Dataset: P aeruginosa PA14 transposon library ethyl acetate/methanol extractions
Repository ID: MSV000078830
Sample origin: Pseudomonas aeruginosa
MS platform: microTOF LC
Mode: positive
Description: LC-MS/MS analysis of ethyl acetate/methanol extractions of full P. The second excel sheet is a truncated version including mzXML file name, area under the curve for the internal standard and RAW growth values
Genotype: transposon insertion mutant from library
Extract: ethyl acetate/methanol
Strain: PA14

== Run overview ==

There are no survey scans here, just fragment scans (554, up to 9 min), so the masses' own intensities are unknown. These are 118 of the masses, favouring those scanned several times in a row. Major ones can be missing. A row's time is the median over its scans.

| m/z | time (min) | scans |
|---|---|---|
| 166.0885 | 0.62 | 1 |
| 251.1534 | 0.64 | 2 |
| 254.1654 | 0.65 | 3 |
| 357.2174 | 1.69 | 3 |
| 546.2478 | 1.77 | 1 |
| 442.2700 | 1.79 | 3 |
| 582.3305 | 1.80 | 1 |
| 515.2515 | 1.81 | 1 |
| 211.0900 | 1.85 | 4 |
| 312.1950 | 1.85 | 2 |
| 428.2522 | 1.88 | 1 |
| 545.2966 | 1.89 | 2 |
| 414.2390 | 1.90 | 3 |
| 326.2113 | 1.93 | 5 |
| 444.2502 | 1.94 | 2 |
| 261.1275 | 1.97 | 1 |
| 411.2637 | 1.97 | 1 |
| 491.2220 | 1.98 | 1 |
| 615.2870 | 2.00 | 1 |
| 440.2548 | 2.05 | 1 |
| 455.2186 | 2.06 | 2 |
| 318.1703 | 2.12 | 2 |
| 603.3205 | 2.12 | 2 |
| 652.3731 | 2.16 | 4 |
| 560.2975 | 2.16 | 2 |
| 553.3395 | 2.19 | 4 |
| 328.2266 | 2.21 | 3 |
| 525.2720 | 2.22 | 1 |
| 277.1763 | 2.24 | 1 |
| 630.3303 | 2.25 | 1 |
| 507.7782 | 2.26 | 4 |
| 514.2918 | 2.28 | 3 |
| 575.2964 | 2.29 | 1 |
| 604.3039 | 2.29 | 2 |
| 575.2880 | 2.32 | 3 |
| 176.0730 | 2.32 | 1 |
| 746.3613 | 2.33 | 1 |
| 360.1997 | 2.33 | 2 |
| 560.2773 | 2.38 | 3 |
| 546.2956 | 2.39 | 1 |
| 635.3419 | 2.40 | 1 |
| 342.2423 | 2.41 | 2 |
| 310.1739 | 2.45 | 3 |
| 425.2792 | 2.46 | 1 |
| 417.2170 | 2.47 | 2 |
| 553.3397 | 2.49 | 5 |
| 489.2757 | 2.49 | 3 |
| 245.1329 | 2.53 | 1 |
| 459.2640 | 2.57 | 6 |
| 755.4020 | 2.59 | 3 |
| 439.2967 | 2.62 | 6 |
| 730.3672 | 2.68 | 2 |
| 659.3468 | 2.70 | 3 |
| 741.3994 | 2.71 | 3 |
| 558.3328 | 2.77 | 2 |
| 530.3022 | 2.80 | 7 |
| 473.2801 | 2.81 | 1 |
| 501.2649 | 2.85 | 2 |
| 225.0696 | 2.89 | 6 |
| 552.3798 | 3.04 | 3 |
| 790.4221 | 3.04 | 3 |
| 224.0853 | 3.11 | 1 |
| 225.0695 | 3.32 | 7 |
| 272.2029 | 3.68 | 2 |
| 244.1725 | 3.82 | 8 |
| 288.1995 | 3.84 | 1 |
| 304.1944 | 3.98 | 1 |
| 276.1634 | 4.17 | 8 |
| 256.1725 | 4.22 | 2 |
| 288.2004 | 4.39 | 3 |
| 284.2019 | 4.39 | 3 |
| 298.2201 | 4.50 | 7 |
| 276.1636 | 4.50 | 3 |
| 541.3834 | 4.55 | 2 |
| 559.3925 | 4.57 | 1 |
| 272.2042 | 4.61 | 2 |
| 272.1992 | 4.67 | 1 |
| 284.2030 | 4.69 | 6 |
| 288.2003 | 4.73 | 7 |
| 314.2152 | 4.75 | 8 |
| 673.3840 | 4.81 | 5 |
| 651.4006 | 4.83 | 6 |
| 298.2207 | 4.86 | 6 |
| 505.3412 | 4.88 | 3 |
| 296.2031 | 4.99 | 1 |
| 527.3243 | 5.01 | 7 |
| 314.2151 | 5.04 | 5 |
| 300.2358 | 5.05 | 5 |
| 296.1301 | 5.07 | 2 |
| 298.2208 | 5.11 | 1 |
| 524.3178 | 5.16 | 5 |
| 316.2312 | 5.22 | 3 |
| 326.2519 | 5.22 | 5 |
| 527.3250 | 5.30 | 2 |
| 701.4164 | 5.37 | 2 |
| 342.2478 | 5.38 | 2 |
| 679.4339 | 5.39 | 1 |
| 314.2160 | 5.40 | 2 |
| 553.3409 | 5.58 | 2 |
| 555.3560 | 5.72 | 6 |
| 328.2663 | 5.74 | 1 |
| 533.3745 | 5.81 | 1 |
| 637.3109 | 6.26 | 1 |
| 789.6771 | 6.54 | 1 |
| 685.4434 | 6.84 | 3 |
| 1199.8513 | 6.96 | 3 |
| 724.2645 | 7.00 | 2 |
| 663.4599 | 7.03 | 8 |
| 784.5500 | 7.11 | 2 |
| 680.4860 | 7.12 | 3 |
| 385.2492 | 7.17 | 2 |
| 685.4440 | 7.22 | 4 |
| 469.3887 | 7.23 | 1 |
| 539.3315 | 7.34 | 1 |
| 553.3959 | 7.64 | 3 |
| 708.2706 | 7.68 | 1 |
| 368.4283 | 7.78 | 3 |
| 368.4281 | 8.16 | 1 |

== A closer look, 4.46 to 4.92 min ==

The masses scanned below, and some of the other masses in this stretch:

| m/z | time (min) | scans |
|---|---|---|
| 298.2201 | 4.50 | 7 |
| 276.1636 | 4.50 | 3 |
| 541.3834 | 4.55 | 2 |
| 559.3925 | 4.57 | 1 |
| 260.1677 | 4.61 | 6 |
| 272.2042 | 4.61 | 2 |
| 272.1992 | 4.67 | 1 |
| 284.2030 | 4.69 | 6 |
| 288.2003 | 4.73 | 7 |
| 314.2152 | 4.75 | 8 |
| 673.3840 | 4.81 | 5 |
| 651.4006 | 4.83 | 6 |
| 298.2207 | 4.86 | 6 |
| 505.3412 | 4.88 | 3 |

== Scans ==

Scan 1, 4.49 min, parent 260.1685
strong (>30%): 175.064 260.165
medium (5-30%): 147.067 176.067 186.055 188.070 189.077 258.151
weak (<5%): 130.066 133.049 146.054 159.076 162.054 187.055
Ion C16H22NO2+, likely [M+H]+ of C16H21NO2; structure open. (p = 0.75).
Peak formulas, by exact mass: 188.070: C11H10NO2+ (loss of C5H12) | 260.165: precursor
Candidates for C16H21NO2 [M+H]+, with the chance of each: 2-heptyl-3-hydroxy-4(1H)-Quinolone, CCCCCCCc1nc2ccccc2c(O)c1O, p=24% | something else, p=76%

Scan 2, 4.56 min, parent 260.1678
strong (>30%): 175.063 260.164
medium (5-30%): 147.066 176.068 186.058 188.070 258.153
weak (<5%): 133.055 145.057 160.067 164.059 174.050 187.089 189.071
Ion C16H22NO2+, likely [M+H]+ of C16H21NO2; structure open. (p = 0.75).
Peak formulas, by exact mass: 188.070: C11H10NO2+ (loss of C5H12) | 260.164: precursor
Candidates for C16H21NO2 [M+H]+, with the chance of each: 2-heptyl-3-hydroxy-4(1H)-Quinolone, CCCCCCCc1nc2ccccc2c(O)c1O, p=37% | something else, p=63%

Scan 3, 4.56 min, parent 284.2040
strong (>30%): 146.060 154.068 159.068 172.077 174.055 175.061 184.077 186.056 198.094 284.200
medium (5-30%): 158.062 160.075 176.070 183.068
Ion C19H26NO+, likely [M+H]+ of C19H25NO; structure open. Some main peaks are unassigned, so the spectrum may be mixed.

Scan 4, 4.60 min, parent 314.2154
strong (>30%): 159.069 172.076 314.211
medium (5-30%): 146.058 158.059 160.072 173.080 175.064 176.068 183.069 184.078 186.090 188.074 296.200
Ion C20H28NO2+, likely [M+H]+ of C20H27NO2; structure open. (p = 0.73).
Peak formulas, by exact mass: 158.059: C10H8NO+ (loss of C10H20O) | 172.076: C11H10NO+ (loss of C9H18O) | 186.090: C12H12NO+ (loss of C8H16O) | 296.200: C20H26NO+ (loss of H2O) | 314.211: precursor

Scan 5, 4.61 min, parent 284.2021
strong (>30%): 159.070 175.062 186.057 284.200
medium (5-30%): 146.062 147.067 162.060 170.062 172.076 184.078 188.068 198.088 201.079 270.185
Probably not a sample metabolite as such: calcium adduct ion, CaC13H30N3O+. (p = 0.91)

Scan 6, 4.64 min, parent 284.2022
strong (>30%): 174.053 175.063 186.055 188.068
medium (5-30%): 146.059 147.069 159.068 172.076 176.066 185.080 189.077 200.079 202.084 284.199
Best ion formula, uncertain: C19H26NO+. A better scan would help confirm this. Some main peaks are unassigned, so the spectrum may be mixed.

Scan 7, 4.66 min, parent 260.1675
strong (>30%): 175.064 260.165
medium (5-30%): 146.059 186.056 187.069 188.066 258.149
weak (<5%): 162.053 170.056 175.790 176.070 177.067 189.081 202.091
Tentatively 2-heptyl-3-hydroxy-4(1H)-Quinolone, CCCCCCCc1nc2ccccc2c(O)c1O (C16H21NO2, [M+H]+). (p = 0.53).
Peak formulas, by exact mass: 146.059: C9H8NO+ (loss of C7H14O) | 260.165: precursor
Candidates for C16H21NO2 [M+H]+, with the chance of each: 2-heptyl-3-hydroxy-4(1H)-Quinolone, CCCCCCCc1nc2ccccc2c(O)c1O, p=53% | something else, p=47%

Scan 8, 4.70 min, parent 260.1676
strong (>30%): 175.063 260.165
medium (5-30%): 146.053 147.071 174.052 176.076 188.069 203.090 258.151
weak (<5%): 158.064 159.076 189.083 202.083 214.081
Tentatively 2-heptyl-3-hydroxy-4(1H)-Quinolone, CCCCCCCc1nc2ccccc2c(O)c1O (C16H21NO2, [M+H]+). A better scan would help confirm this. (p = 0.51).
Peak formulas, by exact mass: 188.069: C11H10NO2+ (loss of C5H12) | 260.165: precursor
Candidates for C16H21NO2 [M+H]+, with the chance of each: 2-heptyl-3-hydroxy-4(1H)-Quinolone, CCCCCCCc1nc2ccccc2c(O)c1O, p=51% | something else, p=49%

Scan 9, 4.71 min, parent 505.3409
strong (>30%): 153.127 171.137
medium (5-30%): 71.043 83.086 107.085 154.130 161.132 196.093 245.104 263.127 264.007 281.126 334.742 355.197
Best ion formula, uncertain: C26H49O9+. A better scan would help confirm this. (p = 0.73).
Peak formulas, by exact mass: 83.086: C6H11+ | 107.085: C8H11+ | 153.127: C10H17O+ | 161.132: C12H17+ | 171.137: C10H19O2+ | 245.104: C11H17O6+ | 263.127: C15H19O4+ | 281.126: C11H21O8+ | 355.197: C15H31O9+ (loss of C11H18)
Candidates for C26H48O9 [M+H]+, with the chance of each: Rha-C10-C10, CCCCCCCC(CC(=O)O)OC(=O)CC(CCCCCCC)OC1OC(C)C(O)C(O)C1O, p=23% | CCCCCCCCCCCC(CC(=O)OC(CCC)CC(=O)O)OC1OC(C)C(O)C(O)C1O, p=4% | something else, p=73%

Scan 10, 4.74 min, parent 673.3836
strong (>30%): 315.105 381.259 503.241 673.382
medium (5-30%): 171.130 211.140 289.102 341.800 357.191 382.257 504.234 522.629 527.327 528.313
Best ion formula, uncertain: C32H58NaO13+. A better scan would help confirm this. (p = 0.77).
Peak formulas, by exact mass: 381.259: C20H38NaO5+ | 503.241: C22H40NaO11+ (loss of C10H18O2) | 527.327: C28H47O9+ | 673.382: precursor
Candidates for C32H58O13 [M+Na]+, with the chance of each: Rha-Rha-C10-C10, CCCCCCCC(CC(=O)O)OC(=O)CC(CCCCCCC)OC1OC(C)C(O)C(O)C1OC1OC(C)C(O)C(O)C1O, p=28% | CCCCCCCC(CC(=O)O)OC(=O)CC(CCCCCCC)OC1OC(C)C(O)C(OC2OC(C)C(O)C(O)C2O)C1O, p=6% | CCCCCC(C)C(CC(=O)O)OC(=O)CC(OC1OC(C)C(O)C(O)C1OC1OC(C)C(O)C(O)C1O)C(C)CCCCC, p=3% | something else, p=63%

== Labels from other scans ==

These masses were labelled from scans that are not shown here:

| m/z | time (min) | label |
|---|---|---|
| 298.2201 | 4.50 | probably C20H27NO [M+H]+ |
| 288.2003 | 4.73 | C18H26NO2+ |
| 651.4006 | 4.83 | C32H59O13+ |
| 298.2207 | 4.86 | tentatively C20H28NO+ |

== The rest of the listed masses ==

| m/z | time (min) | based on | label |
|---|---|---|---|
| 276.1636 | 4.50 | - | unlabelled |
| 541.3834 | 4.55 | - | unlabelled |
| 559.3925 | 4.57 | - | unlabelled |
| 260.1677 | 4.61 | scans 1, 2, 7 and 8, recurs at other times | tentatively 2-heptyl-3-hydroxy-4(1H)-Quinolone, C16H21NO2 [M+H]+ (perhaps background, or a peak's tail) |
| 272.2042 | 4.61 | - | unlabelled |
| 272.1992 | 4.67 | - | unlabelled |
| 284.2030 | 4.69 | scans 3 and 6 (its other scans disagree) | probably C19H25NO [M+H]+ (the spectrum may be mixed) |
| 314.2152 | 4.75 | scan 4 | probably C20H27NO2 [M+H]+ |
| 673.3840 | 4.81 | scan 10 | tentatively C32H58NaO13+ |
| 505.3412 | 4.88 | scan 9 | tentatively C26H49O9+ |